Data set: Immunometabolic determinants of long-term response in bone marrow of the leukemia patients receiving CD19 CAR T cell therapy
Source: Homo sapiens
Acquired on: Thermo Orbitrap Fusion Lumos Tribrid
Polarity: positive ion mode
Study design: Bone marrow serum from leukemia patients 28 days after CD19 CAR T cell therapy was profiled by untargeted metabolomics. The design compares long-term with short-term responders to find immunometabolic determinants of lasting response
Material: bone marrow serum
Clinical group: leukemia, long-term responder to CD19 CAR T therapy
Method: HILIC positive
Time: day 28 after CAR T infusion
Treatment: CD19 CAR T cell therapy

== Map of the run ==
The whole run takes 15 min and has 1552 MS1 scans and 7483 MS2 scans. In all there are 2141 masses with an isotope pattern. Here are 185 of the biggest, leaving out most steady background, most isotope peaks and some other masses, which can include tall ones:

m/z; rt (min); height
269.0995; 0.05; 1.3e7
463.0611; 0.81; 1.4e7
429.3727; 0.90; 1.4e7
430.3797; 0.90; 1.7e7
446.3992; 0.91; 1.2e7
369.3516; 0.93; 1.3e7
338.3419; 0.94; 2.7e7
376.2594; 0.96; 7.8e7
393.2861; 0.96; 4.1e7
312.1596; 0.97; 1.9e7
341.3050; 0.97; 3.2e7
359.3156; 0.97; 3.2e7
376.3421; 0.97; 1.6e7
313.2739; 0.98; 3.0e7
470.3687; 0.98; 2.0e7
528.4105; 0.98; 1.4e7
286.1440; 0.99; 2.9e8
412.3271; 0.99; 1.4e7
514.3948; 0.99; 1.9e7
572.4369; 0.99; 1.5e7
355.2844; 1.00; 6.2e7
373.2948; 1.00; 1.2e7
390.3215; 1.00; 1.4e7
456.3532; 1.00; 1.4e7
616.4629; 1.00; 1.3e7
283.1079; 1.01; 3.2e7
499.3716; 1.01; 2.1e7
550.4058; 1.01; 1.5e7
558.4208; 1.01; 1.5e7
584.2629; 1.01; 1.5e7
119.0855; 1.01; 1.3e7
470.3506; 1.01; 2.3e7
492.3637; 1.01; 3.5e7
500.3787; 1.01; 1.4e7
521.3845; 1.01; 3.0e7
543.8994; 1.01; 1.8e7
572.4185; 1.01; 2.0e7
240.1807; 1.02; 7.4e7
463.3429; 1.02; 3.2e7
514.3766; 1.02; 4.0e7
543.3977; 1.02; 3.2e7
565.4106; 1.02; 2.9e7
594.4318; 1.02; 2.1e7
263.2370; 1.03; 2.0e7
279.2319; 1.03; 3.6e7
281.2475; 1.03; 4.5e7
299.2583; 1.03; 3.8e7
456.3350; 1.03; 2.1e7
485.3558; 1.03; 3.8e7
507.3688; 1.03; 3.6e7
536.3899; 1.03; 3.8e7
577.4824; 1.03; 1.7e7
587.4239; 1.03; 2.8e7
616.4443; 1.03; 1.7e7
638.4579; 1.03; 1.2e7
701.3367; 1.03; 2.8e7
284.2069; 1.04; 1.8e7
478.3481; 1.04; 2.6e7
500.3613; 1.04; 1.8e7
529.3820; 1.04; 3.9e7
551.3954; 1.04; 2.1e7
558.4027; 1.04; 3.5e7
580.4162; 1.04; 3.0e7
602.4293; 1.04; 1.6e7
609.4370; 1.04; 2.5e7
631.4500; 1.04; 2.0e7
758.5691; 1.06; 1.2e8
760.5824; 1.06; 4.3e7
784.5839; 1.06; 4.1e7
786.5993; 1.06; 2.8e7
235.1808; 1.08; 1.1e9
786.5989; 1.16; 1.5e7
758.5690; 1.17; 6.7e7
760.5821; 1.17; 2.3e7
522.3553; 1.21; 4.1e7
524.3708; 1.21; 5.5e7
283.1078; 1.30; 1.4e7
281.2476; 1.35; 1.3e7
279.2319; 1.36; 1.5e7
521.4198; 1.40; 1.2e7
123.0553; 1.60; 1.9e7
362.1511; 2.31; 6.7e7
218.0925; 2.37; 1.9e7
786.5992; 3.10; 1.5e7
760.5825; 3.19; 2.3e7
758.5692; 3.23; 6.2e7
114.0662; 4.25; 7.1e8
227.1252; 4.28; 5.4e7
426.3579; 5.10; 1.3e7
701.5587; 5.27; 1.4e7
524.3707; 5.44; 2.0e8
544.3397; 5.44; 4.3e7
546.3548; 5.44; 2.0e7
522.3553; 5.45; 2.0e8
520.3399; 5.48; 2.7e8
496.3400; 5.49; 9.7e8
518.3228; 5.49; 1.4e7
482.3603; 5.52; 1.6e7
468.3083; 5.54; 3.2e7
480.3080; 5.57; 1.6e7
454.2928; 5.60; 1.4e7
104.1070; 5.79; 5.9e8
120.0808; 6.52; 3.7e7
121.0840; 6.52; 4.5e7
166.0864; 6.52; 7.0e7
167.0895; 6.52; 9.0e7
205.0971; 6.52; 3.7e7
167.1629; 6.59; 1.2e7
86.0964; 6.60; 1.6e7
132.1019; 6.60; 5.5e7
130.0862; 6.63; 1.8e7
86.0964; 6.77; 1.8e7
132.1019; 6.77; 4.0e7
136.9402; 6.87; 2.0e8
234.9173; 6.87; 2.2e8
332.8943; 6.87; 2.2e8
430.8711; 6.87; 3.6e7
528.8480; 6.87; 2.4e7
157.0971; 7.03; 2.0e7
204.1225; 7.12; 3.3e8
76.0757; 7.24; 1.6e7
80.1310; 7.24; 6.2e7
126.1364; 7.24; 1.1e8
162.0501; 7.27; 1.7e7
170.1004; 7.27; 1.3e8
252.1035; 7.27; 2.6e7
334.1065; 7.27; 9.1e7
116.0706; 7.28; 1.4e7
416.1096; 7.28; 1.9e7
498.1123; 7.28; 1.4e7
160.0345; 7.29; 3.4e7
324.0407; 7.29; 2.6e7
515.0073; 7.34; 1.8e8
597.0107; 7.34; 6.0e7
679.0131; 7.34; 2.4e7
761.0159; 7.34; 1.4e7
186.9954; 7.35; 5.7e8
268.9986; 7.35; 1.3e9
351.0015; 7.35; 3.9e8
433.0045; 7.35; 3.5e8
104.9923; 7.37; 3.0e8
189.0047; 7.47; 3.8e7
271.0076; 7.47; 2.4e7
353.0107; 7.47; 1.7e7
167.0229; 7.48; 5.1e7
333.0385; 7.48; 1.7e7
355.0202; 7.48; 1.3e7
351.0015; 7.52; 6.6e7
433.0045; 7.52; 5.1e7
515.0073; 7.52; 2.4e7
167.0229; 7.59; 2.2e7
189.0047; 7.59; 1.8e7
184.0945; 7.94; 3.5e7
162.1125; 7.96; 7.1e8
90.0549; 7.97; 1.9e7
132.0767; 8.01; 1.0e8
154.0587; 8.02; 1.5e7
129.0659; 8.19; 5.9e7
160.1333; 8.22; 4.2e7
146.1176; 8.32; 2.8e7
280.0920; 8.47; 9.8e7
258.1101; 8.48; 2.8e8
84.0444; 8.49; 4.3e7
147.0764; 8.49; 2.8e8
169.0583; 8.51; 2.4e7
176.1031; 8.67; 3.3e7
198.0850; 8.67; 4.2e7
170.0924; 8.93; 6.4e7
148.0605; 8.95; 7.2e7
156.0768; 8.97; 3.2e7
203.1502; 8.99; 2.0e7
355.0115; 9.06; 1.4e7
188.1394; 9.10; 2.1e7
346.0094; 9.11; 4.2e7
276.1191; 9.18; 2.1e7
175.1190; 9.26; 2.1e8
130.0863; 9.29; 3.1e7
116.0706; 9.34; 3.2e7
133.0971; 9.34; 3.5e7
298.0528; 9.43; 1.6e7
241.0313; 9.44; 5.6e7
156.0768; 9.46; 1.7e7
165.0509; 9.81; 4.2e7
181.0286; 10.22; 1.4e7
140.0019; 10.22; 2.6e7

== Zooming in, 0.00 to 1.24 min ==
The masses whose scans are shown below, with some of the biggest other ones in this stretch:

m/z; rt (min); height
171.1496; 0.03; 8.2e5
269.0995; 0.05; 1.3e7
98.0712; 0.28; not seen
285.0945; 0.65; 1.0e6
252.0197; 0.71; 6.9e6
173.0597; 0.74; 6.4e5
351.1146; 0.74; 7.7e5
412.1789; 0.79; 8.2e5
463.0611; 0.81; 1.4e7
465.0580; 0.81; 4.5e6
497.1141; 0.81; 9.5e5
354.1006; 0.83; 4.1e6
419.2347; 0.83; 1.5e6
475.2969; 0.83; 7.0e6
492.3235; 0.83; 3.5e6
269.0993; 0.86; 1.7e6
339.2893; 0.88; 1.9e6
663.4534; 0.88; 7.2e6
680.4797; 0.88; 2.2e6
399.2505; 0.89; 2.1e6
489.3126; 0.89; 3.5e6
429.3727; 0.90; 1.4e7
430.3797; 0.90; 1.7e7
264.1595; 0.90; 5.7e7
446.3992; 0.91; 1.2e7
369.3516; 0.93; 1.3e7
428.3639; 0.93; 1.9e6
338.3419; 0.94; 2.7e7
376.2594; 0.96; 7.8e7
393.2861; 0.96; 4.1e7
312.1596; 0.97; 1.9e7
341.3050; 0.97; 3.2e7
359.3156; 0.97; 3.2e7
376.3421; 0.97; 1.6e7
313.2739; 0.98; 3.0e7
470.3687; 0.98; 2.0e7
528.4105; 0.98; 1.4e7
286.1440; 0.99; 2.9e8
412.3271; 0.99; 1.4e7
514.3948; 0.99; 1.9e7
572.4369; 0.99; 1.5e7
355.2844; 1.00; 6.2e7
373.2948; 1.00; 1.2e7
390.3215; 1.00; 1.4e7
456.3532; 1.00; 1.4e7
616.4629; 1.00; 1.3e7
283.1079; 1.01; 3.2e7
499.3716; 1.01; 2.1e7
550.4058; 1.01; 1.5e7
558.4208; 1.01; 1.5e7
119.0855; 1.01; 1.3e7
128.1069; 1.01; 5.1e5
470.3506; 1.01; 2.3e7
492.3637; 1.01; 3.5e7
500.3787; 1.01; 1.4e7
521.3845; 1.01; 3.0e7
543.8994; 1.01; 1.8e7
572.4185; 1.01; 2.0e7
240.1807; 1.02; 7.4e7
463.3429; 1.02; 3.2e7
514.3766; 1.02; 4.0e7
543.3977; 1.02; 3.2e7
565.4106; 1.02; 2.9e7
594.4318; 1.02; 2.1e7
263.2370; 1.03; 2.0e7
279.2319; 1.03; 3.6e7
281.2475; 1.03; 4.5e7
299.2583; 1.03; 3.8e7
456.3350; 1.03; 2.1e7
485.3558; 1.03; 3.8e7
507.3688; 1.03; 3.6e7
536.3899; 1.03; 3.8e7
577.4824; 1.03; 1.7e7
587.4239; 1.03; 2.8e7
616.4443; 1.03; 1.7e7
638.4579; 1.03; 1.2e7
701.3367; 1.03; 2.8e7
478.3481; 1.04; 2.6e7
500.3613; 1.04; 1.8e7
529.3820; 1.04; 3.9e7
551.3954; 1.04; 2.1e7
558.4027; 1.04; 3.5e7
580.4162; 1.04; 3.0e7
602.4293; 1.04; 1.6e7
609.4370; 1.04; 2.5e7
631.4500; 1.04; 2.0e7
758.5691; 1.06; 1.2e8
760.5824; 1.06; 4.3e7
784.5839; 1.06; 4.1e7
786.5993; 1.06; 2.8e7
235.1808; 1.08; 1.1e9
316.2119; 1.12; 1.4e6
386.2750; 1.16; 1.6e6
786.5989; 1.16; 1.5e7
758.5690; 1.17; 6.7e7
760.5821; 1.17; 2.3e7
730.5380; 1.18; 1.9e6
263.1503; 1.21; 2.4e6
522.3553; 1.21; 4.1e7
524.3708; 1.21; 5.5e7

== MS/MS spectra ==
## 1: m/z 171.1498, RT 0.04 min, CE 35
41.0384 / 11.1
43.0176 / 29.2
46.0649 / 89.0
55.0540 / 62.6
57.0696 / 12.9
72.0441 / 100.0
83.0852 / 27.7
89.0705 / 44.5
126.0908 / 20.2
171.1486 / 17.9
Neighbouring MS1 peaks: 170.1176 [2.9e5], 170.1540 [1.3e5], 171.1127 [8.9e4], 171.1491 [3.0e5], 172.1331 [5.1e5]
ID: [M+H]+ of C9H18N2O: 3-Cyclohexyl-1,1-dimethylurea, CN(C)C(=O)NC1CCCCC1, or an isomer much like it.
Possible structures for C9H18N2O [M+H]+ (probability): 3-Cyclohexyl-1,1-dimethylurea, CN(C)C(=O)NC1CCCCC1: 44%; not listed: 56%
Assigned peaks: 171.1486 C9H19N2O+ precursor; 126.0908 C7H12NO+ (loss of C2H7N); 89.0705 C3H9N2O+ (loss of C6H10); 83.0852 C6H11+ (loss of C3H8N2O); 72.0441 C3H6NO+ (loss of C6H13N); 57.0696 C4H9+; 55.0540 C4H7+; 46.0649 C2H8N+; 43.0176 C2H3O+; 41.0384 C3H5+

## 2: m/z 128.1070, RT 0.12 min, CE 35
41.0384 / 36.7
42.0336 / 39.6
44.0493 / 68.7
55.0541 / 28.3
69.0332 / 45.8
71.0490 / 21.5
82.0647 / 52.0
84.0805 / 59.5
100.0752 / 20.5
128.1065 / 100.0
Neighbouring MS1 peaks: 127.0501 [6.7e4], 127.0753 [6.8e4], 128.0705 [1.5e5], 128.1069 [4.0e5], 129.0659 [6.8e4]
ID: Ion formula C7H14NO+; adduct and structure open.
Possible structures for C7H14NO [M]+ (probability): 1,1-dimethylpyrrolidin-1-ium-2-carbaldehyde, C[N+]1(C)CCCC1C=O: 15%; 1-ethyl-1-methylpyrrolidin-1-ium-2-one, CC[N+]1(C)CCCC1=O: 4%; not listed: 81%
Assigned peaks: 128.1065 C7H14NO+ precursor; 100.0752 C5H10NO+ (loss of C2H4); 84.0805 C5H10N+ (loss of C2H4O); 82.0647 C5H8N+ (loss of C2H6O); 71.0490 C4H7O+ (loss of C3H7N); 69.0332 C4H5O+ (loss of C3H9N); 55.0541 C4H7+ (loss of C3H7NO); 44.0493 C2H6N+ (loss of C5H8O); 42.0336 C2H4N+ (loss of C5H10O); 41.0384 C3H5+ (loss of C4H9NO)

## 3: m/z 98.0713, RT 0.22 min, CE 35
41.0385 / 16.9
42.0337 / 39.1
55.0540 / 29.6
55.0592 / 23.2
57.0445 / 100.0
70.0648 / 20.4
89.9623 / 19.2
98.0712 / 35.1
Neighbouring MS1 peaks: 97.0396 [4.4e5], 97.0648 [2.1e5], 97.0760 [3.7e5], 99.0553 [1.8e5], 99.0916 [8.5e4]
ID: Ranked ion formulas (unconfirmed): C4H8N3+, score 0.83. The first would be C4H7N3 as [M+H]+. If C4H8N3+: assigned product ions: 57.0445 C2H5N2+, 42.0337 C2H4N+, 41.0385 C3H5+.

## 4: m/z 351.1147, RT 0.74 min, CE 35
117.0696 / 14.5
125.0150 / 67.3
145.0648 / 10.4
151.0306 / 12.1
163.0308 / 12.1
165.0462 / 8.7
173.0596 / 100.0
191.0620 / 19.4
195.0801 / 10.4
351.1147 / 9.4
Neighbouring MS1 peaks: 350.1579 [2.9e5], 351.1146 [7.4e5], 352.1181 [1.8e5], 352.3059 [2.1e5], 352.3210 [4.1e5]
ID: Ion formula probably C22H20ClO2+. This ion alone may not settle the call.
Assigned peaks: 351.1147 C22H20ClO2+ precursor; 195.0801 C14H11O+; 191.0620 C12H12Cl+; 173.0596 C11H9O2+; 165.0462 C10H10Cl+; 163.0308 C10H8Cl+; 151.0306 C9H8Cl+; 145.0648 C10H9O+; 125.0150 C7H6Cl+; 117.0696 C9H9+

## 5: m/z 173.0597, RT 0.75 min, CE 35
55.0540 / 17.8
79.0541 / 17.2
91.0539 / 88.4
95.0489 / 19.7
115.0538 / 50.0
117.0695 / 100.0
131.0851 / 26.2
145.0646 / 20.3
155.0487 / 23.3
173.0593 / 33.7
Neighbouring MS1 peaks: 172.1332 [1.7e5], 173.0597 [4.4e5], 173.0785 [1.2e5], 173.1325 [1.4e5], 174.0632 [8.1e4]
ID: Elutes with scan 4, whose fragments include this mass, so it may be a piece formed before the scan. Without that clue: The ion is best explained as C11H9O2+.
Assigned peaks: 173.0593 C11H9O2+ precursor; 155.0487 C11H7O+ (loss of H2O); 145.0646 C10H9O+ (loss of CO); 117.0695 C9H9+ (loss of C2O2); 115.0538 C9H7+ (loss of C2H2O2); 91.0539 C7H7+ (loss of C4H2O2)

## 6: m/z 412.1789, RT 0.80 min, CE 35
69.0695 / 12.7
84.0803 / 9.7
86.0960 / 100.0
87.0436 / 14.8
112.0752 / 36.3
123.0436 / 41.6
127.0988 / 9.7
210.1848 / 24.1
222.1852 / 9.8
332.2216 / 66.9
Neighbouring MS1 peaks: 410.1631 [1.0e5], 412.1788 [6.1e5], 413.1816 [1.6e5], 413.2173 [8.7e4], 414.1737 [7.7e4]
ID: Precursor loses SO3 to 332.2216. Ranked ion formulas (unconfirmed): C20H30NO6S+, score 0.72. If C20H30NO6S+: peaks explained: 332.2216 C20H30NO3+, 222.1852 C14H24NO+, 210.1848 C13H24NO+, 123.0436 C7H7O2+, 112.0752 C6H10NO+, 87.0436 C4H7O2+, 86.0960 C5H12N+, 84.0803 C5H10N+, 69.0695 C5H9+.

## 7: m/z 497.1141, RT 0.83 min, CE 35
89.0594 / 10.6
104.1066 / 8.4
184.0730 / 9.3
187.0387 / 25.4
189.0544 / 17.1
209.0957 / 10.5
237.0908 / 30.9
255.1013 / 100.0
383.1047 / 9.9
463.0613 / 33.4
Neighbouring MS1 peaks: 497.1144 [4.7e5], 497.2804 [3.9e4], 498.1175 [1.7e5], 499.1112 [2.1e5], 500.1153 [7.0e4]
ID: Fragments with one fitting formula: 104.1066 C5H14NO+, 89.0594 C4H9O2+.

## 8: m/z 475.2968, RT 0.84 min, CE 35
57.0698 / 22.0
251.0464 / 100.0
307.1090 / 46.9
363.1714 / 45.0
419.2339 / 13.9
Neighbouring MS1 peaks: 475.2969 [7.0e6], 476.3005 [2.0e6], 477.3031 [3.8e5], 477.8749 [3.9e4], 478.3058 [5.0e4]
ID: Ion formula C28H44O4P+; adduct and structure open.
Assigned peaks: 419.2339 C24H36O4P+ (loss of C4H8); 363.1714 C20H28O4P+; 307.1090 C16H20O4P+; 251.0464 C12H12O4P+; 57.0698 C4H9+

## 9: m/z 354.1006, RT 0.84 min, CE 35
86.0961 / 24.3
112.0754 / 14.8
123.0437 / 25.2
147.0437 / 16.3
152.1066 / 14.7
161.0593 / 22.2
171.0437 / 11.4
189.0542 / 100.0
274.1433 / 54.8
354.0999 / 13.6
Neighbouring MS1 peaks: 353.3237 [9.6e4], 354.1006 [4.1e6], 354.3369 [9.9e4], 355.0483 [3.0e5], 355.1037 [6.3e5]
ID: C16H20NO6S+; most likely C16H19NO6S as [M+H]+. No structure assigned.
Possible structures for C16H19NO6S [M+H]+ (probability): O=C(C=CC=Cc1ccc(O)c(OS(=O)(=O)O)c1)N1CCCCC1 (in silico): 8%; O=C(C=CC=Cc1ccc(OS(=O)(=O)O)c(O)c1)N1CCCCC1 (in silico): 7%; not listed: 85%
Assigned peaks: 354.0999 C16H20NO6S+ precursor; 274.1433 C16H20NO3+ (loss of SO3); 189.0542 C11H9O3+; 171.0437 C11H7O2+; 161.0593 C10H9O2+; 152.1066 C9H14NO+; 147.0437 C9H7O2+; 123.0437 C7H7O2+; 112.0754 C6H10NO+; 86.0961 C5H12N+

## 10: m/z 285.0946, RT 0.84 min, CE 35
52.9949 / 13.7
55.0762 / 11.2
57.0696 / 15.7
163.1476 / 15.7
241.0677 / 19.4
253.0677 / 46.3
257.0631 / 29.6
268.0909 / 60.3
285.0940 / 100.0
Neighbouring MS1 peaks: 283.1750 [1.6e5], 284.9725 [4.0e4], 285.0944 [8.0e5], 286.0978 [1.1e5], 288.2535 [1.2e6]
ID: Precursor loses C2H4 to 257.0631, CH4O to 253.0677. Fragments with one fitting formula: 57.0696 C4H9+.

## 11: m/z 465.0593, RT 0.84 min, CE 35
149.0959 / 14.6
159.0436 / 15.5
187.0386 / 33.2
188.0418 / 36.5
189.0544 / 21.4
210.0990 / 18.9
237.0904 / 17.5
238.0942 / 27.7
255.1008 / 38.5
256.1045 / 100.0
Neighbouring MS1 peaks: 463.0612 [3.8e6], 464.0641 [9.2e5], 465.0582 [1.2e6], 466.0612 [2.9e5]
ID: Fragments with one fitting formula: 149.0959 C10H13O+.

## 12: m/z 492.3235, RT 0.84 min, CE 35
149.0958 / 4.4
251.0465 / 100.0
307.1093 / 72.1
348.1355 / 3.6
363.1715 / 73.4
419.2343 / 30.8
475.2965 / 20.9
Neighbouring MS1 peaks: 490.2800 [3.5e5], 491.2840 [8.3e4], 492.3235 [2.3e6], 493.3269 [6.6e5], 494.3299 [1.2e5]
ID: [M+NH4]+ of C28H43O4P; best candidate, uncertain: bis(2,4-ditert-butylphenyl) hydrogen phosphate, CC(C)(C)c1ccc(OP(=O)(O)Oc2ccc(C(C)(C)C)cc2C(C)(C)C)c(C(C)(C)C)c1. Likely class: Organic phosphoric acids and derivatives.
Possible structures for C28H43O4P [M+NH4]+ (probability): bis(2,4-ditert-butylphenyl) hydrogen phosphate, CC(C)(C)c1ccc(OP(=O)(O)Oc2ccc(C(C)(C)C)cc2C(C)(C)C)c(C(C)(C)C)c1: 63%; bis(2,6-ditert-butylphenyl) hydrogen phosphate, CC(C)(C)c1cccc(C(C)(C)C)c1OP(=O)(O)Oc1c(C(C)(C)C)cccc1C(C)(C)C: 4%; bis(3,5-ditert-butylphenyl) hydrogen phosphate, CC(C)(C)c1cc(OP(=O)(O)Oc2cc(C(C)(C)C)cc(C(C)(C)C)c2)cc(C(C)(C)C)c1: 3%; not listed: 30%
Assigned peaks: 475.2965 C28H44O4P+ (loss of NH3); 419.2343 C24H36O4P+ (loss of C4H11N); 363.1715 C20H28O4P+; 307.1093 C16H20O4P+; 251.0465 C12H12O4P+; 149.0958 C10H13O+

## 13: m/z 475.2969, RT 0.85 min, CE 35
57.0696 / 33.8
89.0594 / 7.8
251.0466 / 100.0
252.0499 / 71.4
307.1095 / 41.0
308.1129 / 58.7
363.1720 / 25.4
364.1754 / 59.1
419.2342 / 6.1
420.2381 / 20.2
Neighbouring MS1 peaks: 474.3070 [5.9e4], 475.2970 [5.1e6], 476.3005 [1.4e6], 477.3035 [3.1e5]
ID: Elutes with scan 12, and the two masses fit one molecule, C28H43O4P, as [M+NH4]+ there and [M+H]+ here. The ion is then C28H44O4P+.

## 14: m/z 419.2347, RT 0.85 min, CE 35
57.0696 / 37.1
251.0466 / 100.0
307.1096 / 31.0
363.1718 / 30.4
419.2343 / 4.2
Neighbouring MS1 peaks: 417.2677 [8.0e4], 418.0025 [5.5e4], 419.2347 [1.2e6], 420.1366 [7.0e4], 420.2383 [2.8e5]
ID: Comes out with scan 12, whose fragments include this mass, so it may be a piece formed before the scan. Going by this scan only: Ion formula C24H36O4P+; adduct and structure open. Possibly formed in the source.
Assigned peaks: 419.2343 C24H36O4P+ precursor; 363.1718 C20H28O4P+ (loss of C4H8); 251.0466 C12H12O4P+; 57.0696 C4H9+

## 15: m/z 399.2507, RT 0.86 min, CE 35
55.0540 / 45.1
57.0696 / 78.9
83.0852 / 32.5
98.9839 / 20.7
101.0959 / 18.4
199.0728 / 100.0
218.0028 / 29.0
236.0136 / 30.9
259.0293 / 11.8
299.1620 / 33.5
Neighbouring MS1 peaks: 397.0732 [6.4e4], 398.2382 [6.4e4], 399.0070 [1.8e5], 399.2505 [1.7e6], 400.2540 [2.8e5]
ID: [M+H]+ of C18H39O7P; best candidate, uncertain: Tri(butoxyethyl)phosphate, CCCCOCCOP(=O)(OCCOCCCC)OCCOCCCC.
Possible structures for C18H39O7P [M+H]+ (probability): Tri(butoxyethyl)phosphate, CCCCOCCOP(=O)(OCCOCCCC)OCCOCCCC: 53%; not listed: 47%
Assigned peaks: 199.0728 C6H16O5P+; 101.0959 C6H13O+; 98.9839 H4O4P+; 83.0852 C6H11+; 57.0696 C4H9+; 55.0540 C4H7+

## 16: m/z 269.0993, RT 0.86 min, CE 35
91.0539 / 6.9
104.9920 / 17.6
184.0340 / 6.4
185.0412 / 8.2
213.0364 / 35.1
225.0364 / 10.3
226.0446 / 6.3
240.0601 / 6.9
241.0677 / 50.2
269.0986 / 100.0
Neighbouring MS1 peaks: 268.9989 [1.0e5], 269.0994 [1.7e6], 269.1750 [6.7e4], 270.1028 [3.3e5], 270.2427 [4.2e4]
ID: [M+H]+ of C17H16OS; probably 2,4-Diethyl-thioxanthen-9-one, CCc1cc(CC)c2sc3ccccc3c(=O)c2c1 or a near isomer.
Possible structures for C17H16OS [M+H]+ (probability): 2,4-Diethyl-thioxanthen-9-one, CCc1cc(CC)c2sc3ccccc3c(=O)c2c1: 46%; not listed: 54%
Assigned peaks: 269.0986 C17H17OS+ precursor; 241.0677 C15H13OS+ (loss of C2H4); 240.0601 C15H12OS+•; 226.0446 C14H10OS+•; 225.0364 C14H9OS+ (loss of C3H8); 213.0364 C13H9OS+ (loss of C4H8); 185.0412 C12H9S+ (loss of C5H8O); 184.0340 C12H8S+•; 91.0539 C7H7+

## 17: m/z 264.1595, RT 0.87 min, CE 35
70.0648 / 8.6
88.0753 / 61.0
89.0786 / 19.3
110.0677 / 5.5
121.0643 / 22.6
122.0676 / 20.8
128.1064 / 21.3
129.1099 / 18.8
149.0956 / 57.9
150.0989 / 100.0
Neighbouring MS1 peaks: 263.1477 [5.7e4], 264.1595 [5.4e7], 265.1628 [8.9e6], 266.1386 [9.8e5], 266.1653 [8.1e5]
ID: C15H22NO3+; most likely C15H21NO3 as [M+H]+. No structure assigned.
Possible structures for C15H21NO3 [M+H]+ (probability): 1-(4-methoxyphenyl)-2-methyl-2-morpholin-4-ylpropan-1-one, COc1ccc(C(=O)C(C)(C)N2CCOCC2)cc1: 27%; 1-(3-methoxyphenyl)-2-methyl-2-morpholin-4-ylpropan-1-one, COc1cccc(C(=O)C(C)(C)N2CCOCC2)c1: 5%; 2-(4-methoxyphenyl)-2-methyl-1-morpholin-4-ylpropan-1-one, COc1ccc(C(C)(C)C(=O)N2CCOCC2)cc1: 4%; not listed: 64%
Assigned peaks: 149.0956 C10H13O+; 128.1064 C7H14NO+; 121.0643 C8H9O+; 88.0753 C4H10NO+; 70.0648 C4H8N+

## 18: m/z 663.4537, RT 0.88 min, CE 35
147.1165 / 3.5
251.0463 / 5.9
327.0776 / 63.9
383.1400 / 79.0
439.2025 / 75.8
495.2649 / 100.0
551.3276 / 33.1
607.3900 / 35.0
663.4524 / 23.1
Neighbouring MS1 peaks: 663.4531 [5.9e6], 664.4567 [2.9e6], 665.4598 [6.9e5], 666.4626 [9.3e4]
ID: Ion formula C42H64O4P+; adduct and structure open. Likely class: Organic phosphoric acids and derivatives.
Assigned peaks: 663.4524 C42H64O4P+ precursor; 607.3900 C38H56O4P+ (loss of C4H8); 551.3276 C34H48O4P+; 495.2649 C30H40O4P+; 439.2025 C26H32O4P+; 383.1400 C22H24O4P+; 327.0776 C18H16O4P+; 251.0463 C12H12O4P+

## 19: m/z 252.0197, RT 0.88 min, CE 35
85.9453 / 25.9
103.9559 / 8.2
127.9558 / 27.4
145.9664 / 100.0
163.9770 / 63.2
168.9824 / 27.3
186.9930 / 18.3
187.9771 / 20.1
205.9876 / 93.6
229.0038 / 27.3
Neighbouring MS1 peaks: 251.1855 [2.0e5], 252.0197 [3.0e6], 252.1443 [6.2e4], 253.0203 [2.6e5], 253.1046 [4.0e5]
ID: Reads as inorganic or metal-containing ion.

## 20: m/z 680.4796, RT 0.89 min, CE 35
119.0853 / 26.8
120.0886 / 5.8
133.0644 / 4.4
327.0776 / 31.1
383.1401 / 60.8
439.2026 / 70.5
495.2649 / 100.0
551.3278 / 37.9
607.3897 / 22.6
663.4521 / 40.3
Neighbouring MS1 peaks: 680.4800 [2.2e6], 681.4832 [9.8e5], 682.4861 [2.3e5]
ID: [M+NH4]+ of C42H63O4P; probably Tris(2,4-di-tert-butylphenyl)phosphate, CC(C)(C)c1ccc(OP(=O)(Oc2ccc(C(C)(C)C)cc2C(C)(C)C)Oc2ccc(C(C)(C)C)cc2C(C)(C)C)c(C(C)(C)C)c1 or a near isomer. Likely class: Organic phosphoric acids and derivatives.
Possible structures for C42H63O4P [M+NH4]+ (probability): Tris(2,4-di-tert-butylphenyl)phosphate, CC(C)(C)c1ccc(OP(=O)(Oc2ccc(C(C)(C)C)cc2C(C)(C)C)Oc2ccc(C(C)(C)C)cc2C(C)(C)C)c(C(C)(C)C)c1: 41%; not listed: 59%
Assigned peaks: 663.4521 C42H64O4P+ (loss of NH3); 607.3897 C38H56O4P+ (loss of C4H11N); 551.3278 C34H48O4P+; 495.2649 C30H40O4P+; 439.2026 C26H32O4P+; 383.1401 C22H24O4P+; 327.0776 C18H16O4P+; 133.0644 C9H9O+; 119.0853 C9H11+

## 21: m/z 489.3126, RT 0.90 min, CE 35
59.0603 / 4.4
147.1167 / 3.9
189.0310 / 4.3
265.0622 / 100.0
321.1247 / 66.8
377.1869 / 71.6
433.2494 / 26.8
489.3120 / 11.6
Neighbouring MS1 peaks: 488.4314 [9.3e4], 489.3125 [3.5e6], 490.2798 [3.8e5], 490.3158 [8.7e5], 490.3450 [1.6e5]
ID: C29H46O4P+; most likely C29H45O4P as [M+H]+. No structure assigned. Likely class: Organic phosphoric acids and derivatives.
Assigned peaks: 489.3120 C29H46O4P+ precursor; 433.2494 C25H38O4P+ (loss of C4H8); 377.1869 C21H30O4P+; 321.1247 C17H22O4P+; 265.0622 C13H14O4P+; 189.0310 C7H10O4P+

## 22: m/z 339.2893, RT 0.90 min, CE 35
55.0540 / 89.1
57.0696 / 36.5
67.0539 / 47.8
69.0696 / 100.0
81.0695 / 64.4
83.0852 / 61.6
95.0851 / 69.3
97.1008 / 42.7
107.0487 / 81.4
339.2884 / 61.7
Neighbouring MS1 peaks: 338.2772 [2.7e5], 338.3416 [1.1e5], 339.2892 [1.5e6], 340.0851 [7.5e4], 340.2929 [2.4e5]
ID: C21H39O3+; most likely C21H40O4 as [M+H-H2O]+. No structure assigned.
Assigned peaks: 339.2884 C21H39O3+ precursor; 107.0487 C7H7O+; 97.1008 C7H13+; 95.0851 C7H11+; 83.0852 C6H11+; 81.0695 C6H9+; 69.0696 C5H9+; 67.0539 C5H7+; 57.0696 C4H9+; 55.0540 C4H7+

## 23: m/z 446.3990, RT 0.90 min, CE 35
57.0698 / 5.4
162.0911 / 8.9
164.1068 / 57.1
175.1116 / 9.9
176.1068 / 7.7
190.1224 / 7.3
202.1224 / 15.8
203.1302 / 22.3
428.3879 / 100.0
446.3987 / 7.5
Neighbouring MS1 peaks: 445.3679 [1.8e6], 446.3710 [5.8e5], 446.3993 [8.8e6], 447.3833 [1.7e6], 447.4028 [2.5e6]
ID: Ion formula C29H52NO2+; adduct and structure open.
Possible structures for C29H51NO2 [M+H]+ (probability): Cc1c(C)c2c(c(C)c1NO)CCC(C)(CCCC(C)CCCC(C)CCCC(C)C)O2: 18%; not listed: 82%
Assigned peaks: 446.3987 C29H52NO2+ precursor; 428.3879 C29H50NO+ (loss of H2O); 203.1302 C13H17NO+•; 202.1224 C13H16NO+; 190.1224 C12H16NO+; 176.1068 C11H14NO+; 175.1116 C12H15O+; 164.1068 C10H14NO+; 162.0911 C10H12NO+; 57.0698 C4H9+

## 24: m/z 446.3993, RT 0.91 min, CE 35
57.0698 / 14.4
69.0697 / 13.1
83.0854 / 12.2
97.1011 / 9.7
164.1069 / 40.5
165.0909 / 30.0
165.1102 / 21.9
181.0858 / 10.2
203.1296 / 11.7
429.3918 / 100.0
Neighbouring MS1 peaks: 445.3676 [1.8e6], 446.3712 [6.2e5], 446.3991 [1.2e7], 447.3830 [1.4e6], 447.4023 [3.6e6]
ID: Ion formula C29H52NO2+; adduct and structure open. This ion alone may not settle the call. Some main peaks are unassigned, so the spectrum may be mixed.

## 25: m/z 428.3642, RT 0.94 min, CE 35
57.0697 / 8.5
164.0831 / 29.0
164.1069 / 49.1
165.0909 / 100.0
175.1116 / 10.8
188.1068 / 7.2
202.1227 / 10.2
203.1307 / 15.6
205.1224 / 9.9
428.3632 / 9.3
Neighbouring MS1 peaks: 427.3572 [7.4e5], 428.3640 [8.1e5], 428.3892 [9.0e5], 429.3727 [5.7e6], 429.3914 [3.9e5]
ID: Fragments with one fitting formula: 165.0909 C10H13O2+, 164.1069 C10H14NO+, 57.0697 C4H9+. The spectrum may be mixed.

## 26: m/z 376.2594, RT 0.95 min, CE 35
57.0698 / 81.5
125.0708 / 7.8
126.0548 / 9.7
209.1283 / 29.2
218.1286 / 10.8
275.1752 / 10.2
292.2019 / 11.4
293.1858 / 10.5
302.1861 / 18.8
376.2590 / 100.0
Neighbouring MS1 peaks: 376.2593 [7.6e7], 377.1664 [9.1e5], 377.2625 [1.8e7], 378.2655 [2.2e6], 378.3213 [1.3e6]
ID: Ion formula C21H34N3O3+; adduct and structure open. Likely class: Benzene and substituted derivatives.
Assigned peaks: 376.2590 C21H34N3O3+ precursor; 302.1861 C17H24N3O2+ (loss of C4H10O); 293.1858 C16H25N2O3+ (loss of C5H9N); 275.1752 C16H23N2O2+; 218.1286 C12H16N3O+; 209.1283 C11H17N2O2+; 126.0548 C6H8NO2+; 125.0708 C6H9N2O+; 57.0698 C4H9+

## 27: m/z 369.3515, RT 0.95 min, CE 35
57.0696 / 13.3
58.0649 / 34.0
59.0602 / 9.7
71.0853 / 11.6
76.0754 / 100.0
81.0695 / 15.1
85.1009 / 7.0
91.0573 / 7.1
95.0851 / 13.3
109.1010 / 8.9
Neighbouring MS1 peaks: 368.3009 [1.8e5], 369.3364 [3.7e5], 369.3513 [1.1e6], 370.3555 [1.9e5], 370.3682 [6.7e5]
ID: Ion formula C27H45+; adduct and structure open. This scan alone may not settle the call. Some main peaks are unassigned, so the spectrum may be mixed.

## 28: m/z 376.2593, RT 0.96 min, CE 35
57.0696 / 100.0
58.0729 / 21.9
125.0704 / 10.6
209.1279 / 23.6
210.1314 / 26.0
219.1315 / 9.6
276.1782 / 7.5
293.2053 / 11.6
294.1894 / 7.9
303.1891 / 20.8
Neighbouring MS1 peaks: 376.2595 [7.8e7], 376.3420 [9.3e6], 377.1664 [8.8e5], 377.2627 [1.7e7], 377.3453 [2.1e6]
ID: Tentatively CC(C)(C)C(=O)Nc1cc(NC(=O)C(C)(C)C)cc(NC(=O)C(C)(C)C)c1 or a related isomer (C21H33N3O3, [M+H]+).
Possible structures for C21H33N3O3 [M+H]+ (probability): CC(C)(C)C(=O)Nc1cc(NC(=O)C(C)(C)C)cc(NC(=O)C(C)(C)C)c1: 32%; CC(C)(C)C(=O)Nc1ccc(NC(=O)C(C)(C)C)c(NC(=O)C(C)(C)C)c1: 6%; CC(C)(C)C(=O)Nc1cccc(NC(=O)C(C)(C)C)c1NC(=O)C(C)(C)C: 5%; CC(C)CC(=O)Nc1cc(NC(=O)C(C)(C)C)cc(NC(=O)C(C)(C)C)c1: 4%; N-[3,5-bis(2-methylbutanoylamino)phenyl]-2-methylbutanamide, CCC(C)C(=O)Nc1cc(NC(=O)C(C)CC)cc(NC(=O)C(C)CC)c1: 4%; not listed: 49%
Assigned peaks: 209.1279 C11H17N2O2+; 125.0704 C6H9N2O+; 57.0696 C4H9+

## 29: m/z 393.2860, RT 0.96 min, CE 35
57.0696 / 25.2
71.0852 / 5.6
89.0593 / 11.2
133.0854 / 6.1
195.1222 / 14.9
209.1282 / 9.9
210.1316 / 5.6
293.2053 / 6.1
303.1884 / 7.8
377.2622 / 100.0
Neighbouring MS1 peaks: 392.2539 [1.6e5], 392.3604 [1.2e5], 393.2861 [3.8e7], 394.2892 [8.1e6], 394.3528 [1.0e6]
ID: Appears at about the same time as scan 28, and together they fit one molecule, C21H33N3O3, as [M+H]+ there and [M+NH4]+ here. The ion is then C21H37N4O3+.

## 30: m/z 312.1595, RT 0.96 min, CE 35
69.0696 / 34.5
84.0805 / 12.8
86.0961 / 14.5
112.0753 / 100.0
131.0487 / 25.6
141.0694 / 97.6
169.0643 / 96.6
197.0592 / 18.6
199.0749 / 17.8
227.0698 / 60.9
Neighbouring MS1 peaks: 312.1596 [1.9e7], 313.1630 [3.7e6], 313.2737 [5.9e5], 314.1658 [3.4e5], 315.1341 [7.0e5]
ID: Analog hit: Piperine | O=C(C=CC=Cc1ccc2c(c1)OCO2)N1CCCCC1 | [M+H]+ | delta +26.0157 | +C2H2. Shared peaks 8, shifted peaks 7. So [M+H]+ of C19H21NO3. Likely change: C2H2 more (two carbons and a double bond). Treat the relationship as a lead only.
Assigned peaks: 227.0698 C14H11O3+ (loss of C5H11N); 199.0749 C13H11O2+; 197.0592 C13H9O2+; 169.0643 C12H9O+; 141.0694 C11H9+; 131.0487 C9H7O+; 112.0753 C6H10NO+; 86.0961 C5H12N+; 84.0805 C5H10N+; 69.0696 C5H9+

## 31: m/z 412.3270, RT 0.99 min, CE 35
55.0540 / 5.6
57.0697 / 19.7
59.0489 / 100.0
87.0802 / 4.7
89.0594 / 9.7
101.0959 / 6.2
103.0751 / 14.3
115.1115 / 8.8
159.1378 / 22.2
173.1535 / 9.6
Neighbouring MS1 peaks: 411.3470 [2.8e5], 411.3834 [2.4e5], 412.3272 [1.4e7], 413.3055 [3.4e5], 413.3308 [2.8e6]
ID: C20H46NO7+; most likely C20H42O7 as [M+NH4]+. No structure assigned.
Assigned peaks: 173.1535 C10H21O2+; 159.1378 C9H19O2+; 115.1115 C7H15O+; 103.0751 C5H11O2+; 101.0959 C6H13O+; 89.0594 C4H9O2+; 87.0802 C5H11O+; 59.0489 C3H7O+; 57.0697 C4H9+; 55.0540 C4H7+

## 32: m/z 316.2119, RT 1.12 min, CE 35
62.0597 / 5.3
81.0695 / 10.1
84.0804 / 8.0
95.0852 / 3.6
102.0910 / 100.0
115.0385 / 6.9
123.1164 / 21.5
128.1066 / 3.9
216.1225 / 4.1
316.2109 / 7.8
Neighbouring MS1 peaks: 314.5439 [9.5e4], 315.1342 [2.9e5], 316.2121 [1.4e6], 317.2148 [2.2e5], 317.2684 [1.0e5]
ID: C16H30NO5+; most likely C16H29NO5 as [M+H]+. No structure assigned.
Possible structures for C16H29NO5 [M+H]+ (probability): COC(=O)CCC(=O)OCCN1C(C)(C)CC(O)CC1(C)C: 6%; CC1(C)CC(OC(=O)CCCC(=O)O)CC(C)(C)N1CCO (in silico): 3%; COC(=O)CCC(=O)OC1CC(C)(C)N(CCO)C(C)(C)C1 (in silico): 3%; not listed: 88%
Assigned peaks: 316.2109 C16H30NO5+ precursor; 216.1225 C10H18NO4+; 123.1164 C9H15+; 115.0385 C5H7O3+; 102.0910 C5H12NO+; 84.0804 C5H10N+; 81.0695 C6H9+; 62.0597 C2H8NO+

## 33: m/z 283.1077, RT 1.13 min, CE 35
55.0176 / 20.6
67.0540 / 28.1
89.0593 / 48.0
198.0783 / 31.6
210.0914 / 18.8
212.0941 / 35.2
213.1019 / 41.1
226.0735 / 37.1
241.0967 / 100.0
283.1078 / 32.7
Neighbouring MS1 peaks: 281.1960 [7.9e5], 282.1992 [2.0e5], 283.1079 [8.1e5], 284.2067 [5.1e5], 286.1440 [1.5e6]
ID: Ion formula C16H15N2O3+; adduct and structure open.
Assigned peaks: 283.1078 C16H15N2O3+ precursor; 241.0967 C14H13N2O2+ (loss of C2H2O); 226.0735 C13H10N2O2+•; 213.1019 C13H13N2O+ (loss of C3H2O2); 212.0941 C13H12N2O+•; 210.0914 C14H12NO+ (loss of C2H3NO2); 198.0783 C12H10N2O+•; 67.0540 C5H7+; 55.0176 C3H3O+

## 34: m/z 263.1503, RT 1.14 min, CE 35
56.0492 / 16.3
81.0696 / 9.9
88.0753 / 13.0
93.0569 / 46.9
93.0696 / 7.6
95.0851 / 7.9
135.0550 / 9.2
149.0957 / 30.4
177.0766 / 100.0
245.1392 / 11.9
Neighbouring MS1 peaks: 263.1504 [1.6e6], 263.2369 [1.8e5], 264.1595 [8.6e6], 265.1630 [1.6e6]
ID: C13H19N4O2+; most likely C13H18N4O2 as [M+H]+. No structure assigned.
Assigned peaks: 245.1392 C13H17N4O+ (loss of H2O); 177.0766 C8H9N4O+ (loss of C5H10O); 149.0957 C10H13O+; 135.0550 C7H7N2O+; 95.0851 C7H11+; 93.0696 C7H9+; 93.0569 C6H7N+•; 88.0753 C4H10NO+; 81.0696 C6H9+; 56.0492 C3H6N+

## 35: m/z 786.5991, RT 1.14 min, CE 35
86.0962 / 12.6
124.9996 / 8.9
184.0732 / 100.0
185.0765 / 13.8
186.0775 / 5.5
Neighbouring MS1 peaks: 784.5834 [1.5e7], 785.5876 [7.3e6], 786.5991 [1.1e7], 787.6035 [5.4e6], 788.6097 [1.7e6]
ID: PC 36:2, C44H84NO8P, [M+H]+; phosphatidylcholine by its class-specific fragments.
Assigned peaks: 184.0732 C5H15NO4P+; 124.9996 C2H6O4P+; 86.0962 C5H12N+

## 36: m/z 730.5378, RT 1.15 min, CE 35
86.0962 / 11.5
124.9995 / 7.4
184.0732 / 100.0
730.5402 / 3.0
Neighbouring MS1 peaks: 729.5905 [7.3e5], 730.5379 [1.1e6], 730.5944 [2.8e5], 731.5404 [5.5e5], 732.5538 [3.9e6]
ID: phosphatidylcholine; PC 32:2; C40H76NO8P; [M+H]+.
Assigned peaks: 730.5402 C40H77NO8P+ precursor; 184.0732 C5H15NO4P+; 124.9995 C2H6O4P+; 86.0962 C5H12N+

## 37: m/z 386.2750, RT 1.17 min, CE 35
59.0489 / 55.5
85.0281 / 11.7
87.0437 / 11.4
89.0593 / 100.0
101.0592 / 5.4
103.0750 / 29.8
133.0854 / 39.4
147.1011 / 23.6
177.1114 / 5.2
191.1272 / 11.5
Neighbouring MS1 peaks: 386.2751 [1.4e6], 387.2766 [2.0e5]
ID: C17H40NO8+; most likely C17H36O8 as [M+NH4]+. No structure assigned. Likely class: Organooxygen compounds.
Assigned peaks: 191.1272 C9H19O4+; 177.1114 C8H17O4+; 147.1011 C7H15O3+; 133.0854 C6H13O3+; 103.0750 C5H11O2+; 101.0592 C5H9O2+; 89.0593 C4H9O2+; 87.0437 C4H7O2+; 85.0281 C4H5O2+; 59.0489 C3H7O+

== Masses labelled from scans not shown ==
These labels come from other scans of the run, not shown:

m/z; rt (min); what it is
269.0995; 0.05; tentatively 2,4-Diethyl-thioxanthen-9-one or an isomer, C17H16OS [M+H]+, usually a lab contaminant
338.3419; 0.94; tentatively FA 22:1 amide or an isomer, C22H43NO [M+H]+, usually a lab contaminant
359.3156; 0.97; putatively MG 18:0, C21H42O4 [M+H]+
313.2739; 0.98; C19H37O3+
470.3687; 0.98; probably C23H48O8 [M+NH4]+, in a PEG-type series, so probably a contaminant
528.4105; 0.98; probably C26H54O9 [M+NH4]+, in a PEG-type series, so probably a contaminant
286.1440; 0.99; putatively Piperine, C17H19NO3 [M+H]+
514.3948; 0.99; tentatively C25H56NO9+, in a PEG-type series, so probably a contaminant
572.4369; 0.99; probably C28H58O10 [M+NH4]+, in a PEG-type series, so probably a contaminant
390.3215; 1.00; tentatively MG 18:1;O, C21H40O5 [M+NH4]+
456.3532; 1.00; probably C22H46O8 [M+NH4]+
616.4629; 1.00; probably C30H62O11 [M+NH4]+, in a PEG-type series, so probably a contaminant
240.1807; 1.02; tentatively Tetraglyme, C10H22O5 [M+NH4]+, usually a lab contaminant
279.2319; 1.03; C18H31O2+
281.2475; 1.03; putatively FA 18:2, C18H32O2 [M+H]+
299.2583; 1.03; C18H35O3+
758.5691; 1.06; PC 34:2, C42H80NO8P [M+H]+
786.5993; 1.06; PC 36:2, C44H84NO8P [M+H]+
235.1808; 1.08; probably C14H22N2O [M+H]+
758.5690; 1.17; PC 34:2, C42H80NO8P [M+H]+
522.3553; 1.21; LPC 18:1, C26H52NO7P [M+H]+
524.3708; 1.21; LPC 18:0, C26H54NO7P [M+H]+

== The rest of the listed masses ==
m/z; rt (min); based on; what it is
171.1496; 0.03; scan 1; 3-Cyclohexyl-1,1-dimethylurea or an isomer, C9H18N2O [M+H]+
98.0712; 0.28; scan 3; not assigned
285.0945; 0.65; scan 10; not assigned
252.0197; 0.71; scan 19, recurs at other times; probably an inorganic or metal-containing ion (perhaps background, or a peak's tail)
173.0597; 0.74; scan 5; C11H9O2+
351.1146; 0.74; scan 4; tentatively C22H20ClO2+
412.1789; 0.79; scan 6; not assigned
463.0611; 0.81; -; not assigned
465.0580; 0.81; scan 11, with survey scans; probably an isotope peak of 463.0611
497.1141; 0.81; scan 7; not assigned
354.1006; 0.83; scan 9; probably C16H19NO6S [M+H]+
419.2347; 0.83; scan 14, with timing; C24H36O4P+, probably an in-source fragment of the molecule that gives 492.3235 (C28H43O4P), usually a lab contaminant
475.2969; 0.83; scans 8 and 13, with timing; probably [M+H]+ of the molecule that gives 492.3235 (C28H43O4P), usually a lab contaminant
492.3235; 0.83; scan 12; tentatively bis(2,4-ditert-butylphenyl) hydrogen phosphate, C28H43O4P [M+NH4]+, usually a lab contaminant
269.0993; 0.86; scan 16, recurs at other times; likely 2,4-Diethyl-thioxanthen-9-one or an isomer, C17H16OS [M+H]+, usually a lab contaminant (perhaps background, or a peak's tail)
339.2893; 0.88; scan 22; probably C21H40O4 [M+H-H2O]+
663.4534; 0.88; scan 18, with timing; probably [M+H]+ of the molecule that gives 680.4797 (likely Tris(2,4-di-tert-butylphenyl)phosphate or an isomer), usually a lab contaminant
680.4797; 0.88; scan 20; likely Tris(2,4-di-tert-butylphenyl)phosphate or an isomer, C42H63O4P [M+NH4]+, usually a lab contaminant
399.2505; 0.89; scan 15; tentatively Tri(butoxyethyl)phosphate, C18H39O7P [M+H]+, usually a lab contaminant
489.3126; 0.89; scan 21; probably C29H45O4P [M+H]+
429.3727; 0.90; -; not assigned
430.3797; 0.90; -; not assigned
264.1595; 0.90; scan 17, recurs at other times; probably C15H21NO3 [M+H]+ (perhaps background, or a peak's tail)
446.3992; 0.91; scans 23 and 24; C29H52NO2+
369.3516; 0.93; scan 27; probably C27H45+ (the spectrum may be mixed)
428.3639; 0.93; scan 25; not assigned
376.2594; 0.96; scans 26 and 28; tentatively CC(C)(C)C(=O)Nc1cc(NC(=O)C(C)(C)C)cc(NC(=O)C(C)(C)C)c1 or an isomer, C21H33N3O3 [M+H]+, usually a lab contaminant
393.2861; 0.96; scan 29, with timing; probably [M+NH4]+ of the molecule that gives 376.2594 (C21H33N3O3), usually a lab contaminant
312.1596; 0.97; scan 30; probably C19H21NO3 [M+H]+
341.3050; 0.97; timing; probably [M+H-H2O]+ of the molecule that gives 359.3156 (putatively MG 18:0)
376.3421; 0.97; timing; probably [M+NH4]+ of the molecule that gives 359.3156 (putatively MG 18:0)
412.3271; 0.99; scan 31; probably C20H42O7 [M+NH4]+
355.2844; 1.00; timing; probably [M+H-H2O]+ of the molecule that gives 390.3215 (tentatively MG 18:1;O)
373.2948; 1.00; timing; probably [M+H]+ of the molecule that gives 390.3215 (tentatively MG 18:1;O)
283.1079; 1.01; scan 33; C16H15N2O3+
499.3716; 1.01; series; probably a PEG-type polymer or detergent, one of a series 44.026 Da apart in neutral mass
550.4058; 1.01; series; probably a PEG-type polymer or detergent, one of a series 44.026 Da apart in neutral mass
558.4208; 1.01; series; probably a PEG-type polymer or detergent, one of a series 44.026 Da apart in neutral mass
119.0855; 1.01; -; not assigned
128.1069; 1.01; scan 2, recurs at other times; C7H14NO+ (perhaps background, or a peak's tail)
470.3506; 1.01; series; probably a PEG-type polymer or detergent, one of a series 44.026 Da apart in neutral mass
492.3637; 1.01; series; probably a PEG-type polymer or detergent, one of a series 44.026 Da apart in neutral mass
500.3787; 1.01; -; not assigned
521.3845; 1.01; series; probably a PEG-type polymer or detergent, one of a series 44.026 Da apart in neutral mass
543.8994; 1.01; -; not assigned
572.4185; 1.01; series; probably a PEG-type polymer or detergent, one of a series 44.026 Da apart in neutral mass
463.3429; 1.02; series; probably a PEG-type polymer or detergent, one of a series 44.026 Da apart in neutral mass
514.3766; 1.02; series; probably a PEG-type polymer or detergent, one of a series 44.026 Da apart in neutral mass
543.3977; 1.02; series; probably a PEG-type polymer or detergent, one of a series 44.026 Da apart in neutral mass
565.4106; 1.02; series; probably a PEG-type polymer or detergent, one of a series 44.026 Da apart in neutral mass
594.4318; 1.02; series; probably a PEG-type polymer or detergent, one of a series 44.026 Da apart in neutral mass
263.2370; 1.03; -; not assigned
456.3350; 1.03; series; probably a PEG-type polymer or detergent, one of a series 44.026 Da apart in neutral mass
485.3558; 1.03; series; probably a PEG-type polymer or detergent, one of a series 44.026 Da apart in neutral mass
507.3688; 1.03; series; probably a PEG-type polymer or detergent, one of a series 44.026 Da apart in neutral mass
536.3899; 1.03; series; probably a PEG-type polymer or detergent, one of a series 44.026 Da apart in neutral mass
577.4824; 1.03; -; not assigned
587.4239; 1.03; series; probably a PEG-type polymer or detergent, one of a series 44.026 Da apart in neutral mass
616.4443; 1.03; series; probably a PEG-type polymer or detergent, one of a series 44.026 Da apart in neutral mass
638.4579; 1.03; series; probably a PEG-type polymer or detergent, one of a series 44.026 Da apart in neutral mass
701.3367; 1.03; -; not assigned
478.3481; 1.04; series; probably a PEG-type polymer or detergent, one of a series 44.026 Da apart in neutral mass
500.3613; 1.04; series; probably a PEG-type polymer or detergent, one of a series 44.026 Da apart in neutral mass
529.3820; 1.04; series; probably a PEG-type polymer or detergent, one of a series 44.026 Da apart in neutral mass
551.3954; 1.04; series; probably a PEG-type polymer or detergent, one of a series 44.026 Da apart in neutral mass
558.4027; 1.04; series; probably a PEG-type polymer or detergent, one of a series 44.026 Da apart in neutral mass
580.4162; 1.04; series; probably a PEG-type polymer or detergent, one of a series 44.026 Da apart in neutral mass
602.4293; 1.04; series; probably a PEG-type polymer or detergent, one of a series 44.026 Da apart in neutral mass
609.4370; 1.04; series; probably a PEG-type polymer or detergent, one of a series 44.026 Da apart in neutral mass
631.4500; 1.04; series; probably a PEG-type polymer or detergent, one of a series 44.026 Da apart in neutral mass
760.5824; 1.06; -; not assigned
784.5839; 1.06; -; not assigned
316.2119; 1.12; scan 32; probably C16H29NO5 [M+H]+
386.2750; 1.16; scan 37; probably C17H36O8 [M+NH4]+, in a PEG-type series, so probably a contaminant
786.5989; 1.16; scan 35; PC 36:2, C44H84NO8P [M+H]+
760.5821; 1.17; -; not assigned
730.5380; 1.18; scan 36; PC 32:2, C40H76NO8P [M+H]+
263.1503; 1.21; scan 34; probably C13H18N4O2 [M+H]+

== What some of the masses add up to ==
- At 0.83 min, 3 masses probably come from one molecule, tentatively bis(2,4-ditert-butylphenyl) hydrogen phosphate (C28H43O4P), usually a lab contaminant: 492.3235 [M+NH4]+, 475.2969 [M+H]+ and 419.2347 fragment.
- At 0.88 min, 2 masses probably come from one molecule, likely Tris(2,4-di-tert-butylphenyl)phosphate or an isomer (C42H63O4P), usually a lab contaminant: 680.4797 [M+NH4]+ and 663.4534 [M+H]+.
- At 0.96 min, 2 masses probably come from one molecule, tentatively CC(C)(C)C(=O)Nc1cc(NC(=O)C(C)(C)C)cc(NC(=O)C(C)(C)C)c1 or an isomer (C21H33N3O3), usually a lab contaminant: 376.2594 [M+H]+ and 393.2861 [M+NH4]+.
- At 0.97 min, 3 masses probably come from one molecule, putatively MG 18:0 (C21H42O4): 359.3156 [M+H]+, 376.3421 [M+NH4]+ and 341.3050 [M+H-H2O]+.
- At 1.00 min, 3 masses probably come from one molecule, tentatively MG 18:1;O (C21H40O5): 390.3215 [M+NH4]+, 373.2948 [M+H]+ and 355.2844 [M+H-H2O]+.